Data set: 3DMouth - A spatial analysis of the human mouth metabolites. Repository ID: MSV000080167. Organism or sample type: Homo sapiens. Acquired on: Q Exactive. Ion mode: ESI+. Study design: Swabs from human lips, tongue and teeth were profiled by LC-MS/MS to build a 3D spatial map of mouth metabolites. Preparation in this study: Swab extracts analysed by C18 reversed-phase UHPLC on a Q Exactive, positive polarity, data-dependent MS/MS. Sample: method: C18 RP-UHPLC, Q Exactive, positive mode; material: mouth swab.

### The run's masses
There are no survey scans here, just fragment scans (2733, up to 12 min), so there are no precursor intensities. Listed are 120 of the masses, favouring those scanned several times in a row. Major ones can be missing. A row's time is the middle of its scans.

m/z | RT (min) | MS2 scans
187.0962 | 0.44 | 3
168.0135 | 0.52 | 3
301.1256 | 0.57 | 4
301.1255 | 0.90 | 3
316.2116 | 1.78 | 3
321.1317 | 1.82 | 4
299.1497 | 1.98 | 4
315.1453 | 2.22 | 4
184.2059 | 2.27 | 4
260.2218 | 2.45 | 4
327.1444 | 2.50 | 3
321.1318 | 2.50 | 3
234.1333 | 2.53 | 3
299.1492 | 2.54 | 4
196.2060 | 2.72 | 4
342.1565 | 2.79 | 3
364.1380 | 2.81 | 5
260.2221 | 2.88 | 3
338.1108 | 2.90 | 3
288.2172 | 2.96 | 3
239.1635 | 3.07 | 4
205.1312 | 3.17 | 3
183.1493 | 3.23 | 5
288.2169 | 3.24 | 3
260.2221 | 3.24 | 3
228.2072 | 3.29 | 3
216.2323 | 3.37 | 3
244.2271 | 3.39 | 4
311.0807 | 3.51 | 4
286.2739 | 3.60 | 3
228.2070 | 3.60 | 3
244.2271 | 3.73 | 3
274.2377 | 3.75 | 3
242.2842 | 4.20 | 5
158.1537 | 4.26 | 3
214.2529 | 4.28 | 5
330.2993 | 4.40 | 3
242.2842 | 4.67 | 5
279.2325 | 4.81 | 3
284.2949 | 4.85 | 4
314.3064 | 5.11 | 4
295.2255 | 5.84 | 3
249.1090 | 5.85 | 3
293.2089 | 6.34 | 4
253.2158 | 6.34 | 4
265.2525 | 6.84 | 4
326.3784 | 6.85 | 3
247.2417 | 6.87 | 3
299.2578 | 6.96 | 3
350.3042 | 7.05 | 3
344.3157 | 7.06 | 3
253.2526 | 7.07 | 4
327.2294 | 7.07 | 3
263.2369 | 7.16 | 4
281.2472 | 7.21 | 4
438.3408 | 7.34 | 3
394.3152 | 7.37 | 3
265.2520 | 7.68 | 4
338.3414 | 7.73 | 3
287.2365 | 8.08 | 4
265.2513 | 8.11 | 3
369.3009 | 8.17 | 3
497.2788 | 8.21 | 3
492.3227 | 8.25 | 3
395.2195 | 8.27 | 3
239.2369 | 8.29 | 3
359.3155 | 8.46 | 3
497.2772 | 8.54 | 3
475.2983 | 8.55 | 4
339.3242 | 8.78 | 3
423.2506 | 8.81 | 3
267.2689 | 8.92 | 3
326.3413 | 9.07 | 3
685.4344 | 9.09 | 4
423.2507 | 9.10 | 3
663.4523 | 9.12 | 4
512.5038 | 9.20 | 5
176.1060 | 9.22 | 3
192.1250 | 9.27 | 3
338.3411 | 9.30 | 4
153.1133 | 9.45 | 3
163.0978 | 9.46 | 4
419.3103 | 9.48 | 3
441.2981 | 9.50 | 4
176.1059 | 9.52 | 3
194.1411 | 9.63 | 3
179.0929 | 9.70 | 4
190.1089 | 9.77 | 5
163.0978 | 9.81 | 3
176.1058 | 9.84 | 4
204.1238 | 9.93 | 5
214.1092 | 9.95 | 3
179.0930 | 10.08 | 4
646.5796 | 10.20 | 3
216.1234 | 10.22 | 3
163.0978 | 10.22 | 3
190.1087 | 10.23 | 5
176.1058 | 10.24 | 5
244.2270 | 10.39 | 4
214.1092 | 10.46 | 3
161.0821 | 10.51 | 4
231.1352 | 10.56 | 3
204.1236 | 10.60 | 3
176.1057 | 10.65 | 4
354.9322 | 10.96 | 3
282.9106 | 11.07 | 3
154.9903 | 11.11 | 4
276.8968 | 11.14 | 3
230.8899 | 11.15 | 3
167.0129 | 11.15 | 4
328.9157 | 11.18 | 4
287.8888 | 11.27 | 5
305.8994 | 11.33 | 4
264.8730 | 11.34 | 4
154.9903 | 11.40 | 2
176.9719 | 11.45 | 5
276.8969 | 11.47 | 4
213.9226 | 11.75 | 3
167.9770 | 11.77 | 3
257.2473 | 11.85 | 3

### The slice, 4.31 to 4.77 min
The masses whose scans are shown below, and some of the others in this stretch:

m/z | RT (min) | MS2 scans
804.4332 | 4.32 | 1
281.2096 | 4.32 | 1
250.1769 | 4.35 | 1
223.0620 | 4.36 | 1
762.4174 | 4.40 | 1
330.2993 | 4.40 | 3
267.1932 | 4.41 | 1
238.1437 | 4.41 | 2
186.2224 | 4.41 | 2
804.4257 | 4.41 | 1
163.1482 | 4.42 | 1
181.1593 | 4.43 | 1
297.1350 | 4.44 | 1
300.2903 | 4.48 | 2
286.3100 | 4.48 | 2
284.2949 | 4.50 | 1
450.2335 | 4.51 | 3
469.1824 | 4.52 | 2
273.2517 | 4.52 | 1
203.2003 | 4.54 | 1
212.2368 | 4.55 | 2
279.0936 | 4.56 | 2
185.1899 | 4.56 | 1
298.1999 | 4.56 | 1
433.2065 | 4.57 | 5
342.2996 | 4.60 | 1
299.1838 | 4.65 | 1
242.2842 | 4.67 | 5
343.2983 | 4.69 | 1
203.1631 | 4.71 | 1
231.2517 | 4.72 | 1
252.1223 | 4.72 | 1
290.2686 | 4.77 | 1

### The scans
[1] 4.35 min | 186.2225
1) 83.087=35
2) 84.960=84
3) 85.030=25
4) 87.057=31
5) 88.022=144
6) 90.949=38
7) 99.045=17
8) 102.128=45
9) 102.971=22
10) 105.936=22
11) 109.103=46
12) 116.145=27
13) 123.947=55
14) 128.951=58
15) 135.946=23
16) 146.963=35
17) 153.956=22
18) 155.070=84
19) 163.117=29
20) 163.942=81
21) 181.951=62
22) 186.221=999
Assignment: Composition C12H28N+; not identified further. May be an in-source fragment.

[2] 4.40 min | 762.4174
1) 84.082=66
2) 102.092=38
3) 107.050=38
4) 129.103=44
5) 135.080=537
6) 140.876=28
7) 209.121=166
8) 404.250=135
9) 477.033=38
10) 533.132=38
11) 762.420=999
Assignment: Low-mass fragments fit 107.050 C7H7O+, 84.082 C5H10N+. Formula: undetermined. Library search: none.

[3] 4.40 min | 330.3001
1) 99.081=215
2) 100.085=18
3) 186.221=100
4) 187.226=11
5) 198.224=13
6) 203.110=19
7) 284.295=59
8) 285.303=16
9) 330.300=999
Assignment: Composition C19H40NO3+; not identified further. A better scan would help confirm this. (p = 0.90).
Fragment ions: 99.081 = C6H11O+; 186.221 = C12H28N+; 198.224 = C13H28N+; 284.295 = C18H38NO+ loss of CH2O2; 330.300 = C19H40NO3+ precursor

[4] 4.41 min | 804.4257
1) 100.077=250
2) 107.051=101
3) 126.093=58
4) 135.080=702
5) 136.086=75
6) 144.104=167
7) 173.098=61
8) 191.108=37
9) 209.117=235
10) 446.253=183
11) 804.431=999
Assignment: Low-mass fragments fit 144.104 C7H14NO2+, 126.093 C7H12NO+, 107.051 C7H7O+, 100.077 C5H10NO+. Formula: undetermined. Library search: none.

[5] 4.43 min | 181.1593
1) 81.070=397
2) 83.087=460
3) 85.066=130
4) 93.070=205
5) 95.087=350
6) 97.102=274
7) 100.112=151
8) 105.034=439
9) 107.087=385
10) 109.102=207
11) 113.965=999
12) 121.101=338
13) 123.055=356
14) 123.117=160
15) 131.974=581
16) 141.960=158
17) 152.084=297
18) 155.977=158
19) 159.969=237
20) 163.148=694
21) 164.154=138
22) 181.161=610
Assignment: Low-mass fragments fit 109.102 C8H13+, 107.087 C8H11+, 97.102 C7H13+, 95.087 C7H11+, 93.070 C7H9+, 85.066 C5H9O+, 83.087 C6H11+, 81.070 C6H9+. Formula: undetermined. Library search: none.

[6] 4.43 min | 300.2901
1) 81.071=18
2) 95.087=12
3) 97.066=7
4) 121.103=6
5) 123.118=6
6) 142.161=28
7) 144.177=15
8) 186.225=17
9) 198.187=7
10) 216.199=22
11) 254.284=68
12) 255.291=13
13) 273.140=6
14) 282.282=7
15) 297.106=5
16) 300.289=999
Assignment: Likely formula C18H37NO2 ([M+H]+, ion C18H38NO2+). (p = 0.78).
Possible structures for C18H37NO2 [M+H]+ (probability): 0.13 2-(hexylamino)dodecanoic acid, CCCCCCCCCCC(NCCCCCC)C(=O)O; 0.11 2-(octylamino)decanoic acid, CCCCCCCCNC(CCCCCCCC)C(=O)O; 0.10 CCCCCCCCCCCCNC(C(=O)O)C(C)CC; 0.08 CCCCCCNCCCCCCCCCCCC(=O)O (in silico); 0.58 something else
Fragment ions: 81.071 = C6H9+; 95.087 = C7H11+; 97.066 = C6H9O+; 121.103 = C9H13+; 123.118 = C9H15+; 142.161 = C9H20N+; 144.177 = C9H22N+; 198.187 = C12H24NO+; 254.284 = C17H36N+ loss of CH2O2; 282.282 = C18H36NO+ loss of H2O; 300.289 = C18H38NO2+ precursor

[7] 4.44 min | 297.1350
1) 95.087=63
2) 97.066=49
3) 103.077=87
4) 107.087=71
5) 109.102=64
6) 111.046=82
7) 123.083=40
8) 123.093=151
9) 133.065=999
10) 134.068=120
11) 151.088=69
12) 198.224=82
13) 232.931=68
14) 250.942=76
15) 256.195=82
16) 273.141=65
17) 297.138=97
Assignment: Likely formula C15H20O6 ([M+H]+, ion C15H21O6+). (p = 0.90).
Fragment ions: 95.087 = C7H11+; 97.066 = C6H9O+; 103.077 = C5H11O2+; 107.087 = C8H11+; 109.102 = C8H13+; 111.046 = C6H7O2+; 133.065 = C9H9O+; 297.138 = C15H21O6+ precursor

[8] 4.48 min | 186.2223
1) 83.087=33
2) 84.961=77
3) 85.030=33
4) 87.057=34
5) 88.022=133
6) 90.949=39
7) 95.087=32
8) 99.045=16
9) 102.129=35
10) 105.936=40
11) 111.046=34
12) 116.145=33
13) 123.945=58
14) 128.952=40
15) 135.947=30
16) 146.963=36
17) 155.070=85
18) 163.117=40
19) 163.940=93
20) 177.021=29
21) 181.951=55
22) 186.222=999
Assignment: Ion formula probably C12H28N+. May be an in-source fragment.

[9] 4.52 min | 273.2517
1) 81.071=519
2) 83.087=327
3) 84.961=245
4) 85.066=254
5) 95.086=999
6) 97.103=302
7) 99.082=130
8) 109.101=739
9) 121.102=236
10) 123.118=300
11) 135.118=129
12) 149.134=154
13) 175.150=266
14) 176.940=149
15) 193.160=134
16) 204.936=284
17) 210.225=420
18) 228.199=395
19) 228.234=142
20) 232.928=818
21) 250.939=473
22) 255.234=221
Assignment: Formula: undetermined. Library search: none.

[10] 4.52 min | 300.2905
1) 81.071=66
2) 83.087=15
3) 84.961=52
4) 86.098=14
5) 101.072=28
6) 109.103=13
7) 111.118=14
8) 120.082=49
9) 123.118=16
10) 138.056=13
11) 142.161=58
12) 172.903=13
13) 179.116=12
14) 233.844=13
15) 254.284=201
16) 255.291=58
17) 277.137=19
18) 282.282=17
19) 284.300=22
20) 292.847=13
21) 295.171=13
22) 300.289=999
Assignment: Likely formula C18H37NO2 ([M+H]+, ion C18H38NO2+). (p = 0.77).
Possible structures for C18H37NO2 [M+H]+ (probability): 0.12 2-(octylamino)decanoic acid, CCCCCCCCNC(CCCCCCCC)C(=O)O; 0.06 2-(dodecylamino)-4-methylpentanoic acid, CCCCCCCCCCCCNC(CC(C)C)C(=O)O; 0.06 2-(heptylamino)undecanoic acid, CCCCCCCCCC(NCCCCCCC)C(=O)O; 0.76 something else
Fragment ions: 81.071 = C6H9+; 83.087 = C6H11+; 86.098 = C5H12N+; 109.103 = C8H13+; 111.118 = C8H15+; 123.118 = C9H15+; 142.161 = C9H20N+; 254.284 = C17H36N+ loss of CH2O2; 282.282 = C18H36NO+ loss of H2O; 300.289 = C18H38NO2+ precursor

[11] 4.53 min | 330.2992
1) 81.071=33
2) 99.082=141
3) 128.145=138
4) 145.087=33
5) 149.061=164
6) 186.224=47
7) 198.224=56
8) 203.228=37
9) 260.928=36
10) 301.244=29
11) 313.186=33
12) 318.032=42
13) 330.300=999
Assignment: Ion formula probably C19H40NO3+. A better scan would help confirm this. (p = 0.80).
Fragment ions: 81.071 = C6H9+; 99.082 = C6H11O+; 128.145 = C8H18N+; 145.087 = C7H13O3+; 186.224 = C12H28N+; 198.224 = C13H28N+; 330.300 = C19H40NO3+ precursor

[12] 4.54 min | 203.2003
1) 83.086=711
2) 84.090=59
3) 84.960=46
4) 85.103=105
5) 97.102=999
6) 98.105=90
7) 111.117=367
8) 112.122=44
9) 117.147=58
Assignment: Likely formula C12H26O2 ([M+H]+, ion C12H27O2+). (p = 0.98). Class: Fatty Acyls.
Possible structures for C12H26O2 [M+H]+ (probability): 0.09 1,12-Dodecanediol, OCCCCCCCCCCCCO; 0.03 10-methylundecane-1,2-diol, CC(C)CCCCCCCC(O)CO; 0.88 something else
Fragment ions: 83.086 = C6H11+; 85.103 = C6H13+; 97.102 = C7H13+; 111.117 = C8H15+

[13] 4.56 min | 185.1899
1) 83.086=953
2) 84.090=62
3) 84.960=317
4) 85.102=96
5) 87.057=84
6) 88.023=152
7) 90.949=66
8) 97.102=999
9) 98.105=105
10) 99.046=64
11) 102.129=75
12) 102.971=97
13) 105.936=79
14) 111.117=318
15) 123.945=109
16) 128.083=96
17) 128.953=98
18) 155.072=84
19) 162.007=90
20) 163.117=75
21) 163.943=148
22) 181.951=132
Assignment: Elutes with scan 12, and together they fit one molecule, C12H26O2, as [M+H]+ there and [M+H-H2O]+ here. So this ion is probably C12H25O+.
Fragment ions: 83.086 = C6H11+; 85.102 = C6H13+; 97.102 = C7H13+ loss of C5H12O; 111.117 = C8H15+ loss of C4H10O

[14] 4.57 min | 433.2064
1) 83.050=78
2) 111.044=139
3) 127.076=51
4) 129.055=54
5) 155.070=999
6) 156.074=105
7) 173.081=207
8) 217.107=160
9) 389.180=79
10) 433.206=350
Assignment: [M+H]+ of C20H32O10; best candidate, uncertain: 1,4,7,14,17,20-hexaoxacyclohexacosane-8,13,21,26-tetrone, O=C1CCCCC(=O)OCCOCCOC(=O)CCCCC(=O)OCCOCCO1. (p = 0.67). Class: Carboxylic acids and derivatives.
Possible structures for C20H32O10 [M+H]+ (probability): 0.67 1,4,7,14,17,20-hexaoxacyclohexacosane-8,13,21,26-tetrone, O=C1CCCCC(=O)OCCOCCOC(=O)CCCCC(=O)OCCOCCO1; 0.33 something else
Fragment ions: 83.050 = C5H7O+; 111.044 = C6H7O2+; 127.076 = C7H11O2+; 129.055 = C6H9O3+; 155.070 = C8H11O3+; 173.081 = C8H13O4+; 217.107 = C10H17O5+; 389.180 = C18H29O9+ loss of C2H4O; 433.206 = C20H33O10+ precursor

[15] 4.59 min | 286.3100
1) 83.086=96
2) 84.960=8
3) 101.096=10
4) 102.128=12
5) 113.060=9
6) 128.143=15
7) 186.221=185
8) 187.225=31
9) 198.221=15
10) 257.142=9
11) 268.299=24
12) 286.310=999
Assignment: Ion formula probably C18H40NO+. A better scan would help confirm this. (p = 0.80).
Fragment ions: 83.086 = C6H11+; 101.096 = C6H13O+; 102.128 = C6H16N+; 128.143 = C8H18N+; 186.221 = C12H28N+; 198.221 = C13H28N+ loss of C5H12O; 268.299 = C18H38N+ loss of H2O; 286.310 = C18H40NO+ precursor

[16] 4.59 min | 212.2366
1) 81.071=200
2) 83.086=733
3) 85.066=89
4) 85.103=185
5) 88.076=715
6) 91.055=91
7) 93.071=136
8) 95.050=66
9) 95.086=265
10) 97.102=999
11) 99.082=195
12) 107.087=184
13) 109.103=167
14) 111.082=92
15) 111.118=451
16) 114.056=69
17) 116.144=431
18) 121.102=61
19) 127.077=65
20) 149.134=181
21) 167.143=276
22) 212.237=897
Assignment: Low-mass fragments fit 116.144 C7H18N+, 97.102 C7H13+, 85.103 C6H13+, 83.086 C6H11+. Formula: undetermined. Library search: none.

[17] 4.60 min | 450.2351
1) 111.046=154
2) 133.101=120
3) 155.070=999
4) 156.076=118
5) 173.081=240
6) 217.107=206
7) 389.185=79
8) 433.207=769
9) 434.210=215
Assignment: Likely 1,4,7,14,17,20-hexaoxacyclohexacosane-8,13,21,26-tetrone, O=C1CCCCC(=O)OCCOCCOC(=O)CCCCC(=O)OCCOCCO1 (C20H32O10, [M+NH4]+). (p = 0.73). Class: Carboxylic acids and derivatives.
Possible structures for C20H32O10 [M+NH4]+ (probability): 0.73 1,4,7,14,17,20-hexaoxacyclohexacosane-8,13,21,26-tetrone, O=C1CCCCC(=O)OCCOCCOC(=O)CCCCC(=O)OCCOCCO1; 0.27 something else
Fragment ions: 111.046 = C6H7O2+; 133.101 = C10H13+; 155.070 = C8H11O3+; 173.081 = C8H13O4+; 217.107 = C10H17O5+; 389.185 = C18H29O9+ loss of C2H7NO; 433.207 = C20H33O10+ loss of NH3

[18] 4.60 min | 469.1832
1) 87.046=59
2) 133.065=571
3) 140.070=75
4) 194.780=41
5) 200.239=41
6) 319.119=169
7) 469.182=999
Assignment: Ion formula probably C24H30NaO8+. (p = 0.54).
Fragment ions: 87.046 = C4H7O2+; 133.065 = C9H9O+; 319.119 = C17H19O6+; 469.182 = C24H30NaO8+ precursor

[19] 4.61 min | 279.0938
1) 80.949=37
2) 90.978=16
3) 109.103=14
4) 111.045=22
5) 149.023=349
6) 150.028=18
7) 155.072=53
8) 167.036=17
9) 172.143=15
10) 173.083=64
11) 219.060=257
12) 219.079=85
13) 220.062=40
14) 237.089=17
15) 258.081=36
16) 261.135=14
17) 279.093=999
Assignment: Ion formula probably C18H16OP+.

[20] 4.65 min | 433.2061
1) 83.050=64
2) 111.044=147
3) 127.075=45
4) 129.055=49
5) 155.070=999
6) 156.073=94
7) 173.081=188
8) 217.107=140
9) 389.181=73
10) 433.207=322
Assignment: [M+H]+ of C20H32O10; best candidate, uncertain: 1,4,7,14,17,20-hexaoxacyclohexacosane-8,13,21,26-tetrone, O=C1CCCCC(=O)OCCOCCOC(=O)CCCCC(=O)OCCOCCO1. (p = 0.67). Class: Carboxylic acids and derivatives.
Possible structures for C20H32O10 [M+H]+ (probability): 0.67 1,4,7,14,17,20-hexaoxacyclohexacosane-8,13,21,26-tetrone, O=C1CCCCC(=O)OCCOCCOC(=O)CCCCC(=O)OCCOCCO1; 0.33 something else
Fragment ions: 83.050 = C5H7O+; 111.044 = C6H7O2+; 127.075 = C7H11O2+; 129.055 = C6H9O3+; 155.070 = C8H11O3+; 173.081 = C8H13O4+; 217.107 = C10H17O5+; 389.181 = C18H29O9+ loss of C2H4O; 433.207 = C20H33O10+ precursor

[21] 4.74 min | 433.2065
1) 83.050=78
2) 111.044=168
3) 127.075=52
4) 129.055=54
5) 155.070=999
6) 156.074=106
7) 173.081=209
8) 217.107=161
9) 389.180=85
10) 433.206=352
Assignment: [M+H]+ of C20H32O10; best candidate, uncertain: 1,4,7,14,17,20-hexaoxacyclohexacosane-8,13,21,26-tetrone, O=C1CCCCC(=O)OCCOCCOC(=O)CCCCC(=O)OCCOCCO1. (p = 0.67). Class: Carboxylic acids and derivatives.
Possible structures for C20H32O10 [M+H]+ (probability): 0.67 1,4,7,14,17,20-hexaoxacyclohexacosane-8,13,21,26-tetrone, O=C1CCCCC(=O)OCCOCCOC(=O)CCCCC(=O)OCCOCCO1; 0.33 something else
Fragment ions: 83.050 = C5H7O+; 111.044 = C6H7O2+; 127.075 = C7H11O2+; 129.055 = C6H9O3+; 155.070 = C8H11O3+; 173.081 = C8H13O4+; 217.107 = C10H17O5+; 389.180 = C18H29O9+ loss of C2H4O; 433.206 = C20H33O10+ precursor

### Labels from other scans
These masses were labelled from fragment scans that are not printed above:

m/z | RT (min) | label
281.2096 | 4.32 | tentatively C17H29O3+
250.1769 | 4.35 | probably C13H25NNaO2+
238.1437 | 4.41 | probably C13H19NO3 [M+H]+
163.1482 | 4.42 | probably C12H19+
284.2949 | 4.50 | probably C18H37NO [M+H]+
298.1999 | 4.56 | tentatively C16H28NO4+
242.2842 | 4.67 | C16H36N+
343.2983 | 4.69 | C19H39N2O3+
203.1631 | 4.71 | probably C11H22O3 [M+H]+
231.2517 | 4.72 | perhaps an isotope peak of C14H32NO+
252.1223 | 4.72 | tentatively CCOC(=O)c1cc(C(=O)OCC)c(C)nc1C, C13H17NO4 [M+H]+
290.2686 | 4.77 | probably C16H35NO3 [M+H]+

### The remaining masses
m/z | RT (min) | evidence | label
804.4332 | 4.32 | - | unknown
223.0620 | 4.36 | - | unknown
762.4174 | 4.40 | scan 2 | unknown
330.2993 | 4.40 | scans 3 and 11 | probably C19H40NO3+
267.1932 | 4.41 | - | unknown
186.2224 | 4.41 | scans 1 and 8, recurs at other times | probably C12H28N+ (perhaps background, or a peak's tail)
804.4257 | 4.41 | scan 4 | unknown
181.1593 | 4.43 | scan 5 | unknown
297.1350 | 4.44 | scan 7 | probably C15H20O6 [M+H]+
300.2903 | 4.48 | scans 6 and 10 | probably C18H37NO2 [M+H]+
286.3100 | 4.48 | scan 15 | tentatively C18H40NO+
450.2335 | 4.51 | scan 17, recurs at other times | likely 1,4,7,14,17,20-hexaoxacyclohexacosane-8,13,21,26-tetrone, C20H32O10 [M+NH4]+, usually a lab contaminant (perhaps background, or a peak's tail)
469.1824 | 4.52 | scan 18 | tentatively C24H30NaO8+
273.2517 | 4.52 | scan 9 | unknown
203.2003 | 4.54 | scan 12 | probably C12H26O2 [M+H]+
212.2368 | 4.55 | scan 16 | unknown
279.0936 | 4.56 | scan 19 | tentatively C18H16OP+
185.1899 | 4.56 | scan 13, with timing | probably [M+H-H2O]+ of the molecule that gives 203.2003 (C12H26O2)
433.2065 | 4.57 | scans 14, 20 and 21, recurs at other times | tentatively 1,4,7,14,17,20-hexaoxacyclohexacosane-8,13,21,26-tetrone, C20H32O10 [M+H]+, usually a lab contaminant (perhaps background, or a peak's tail)
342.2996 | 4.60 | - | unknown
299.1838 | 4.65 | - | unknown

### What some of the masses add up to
- At 4.54 min, 2 masses probably come from one molecule, C12H26O2: 203.2003 [M+H]+ and 185.1899 [M+H-H2O]+.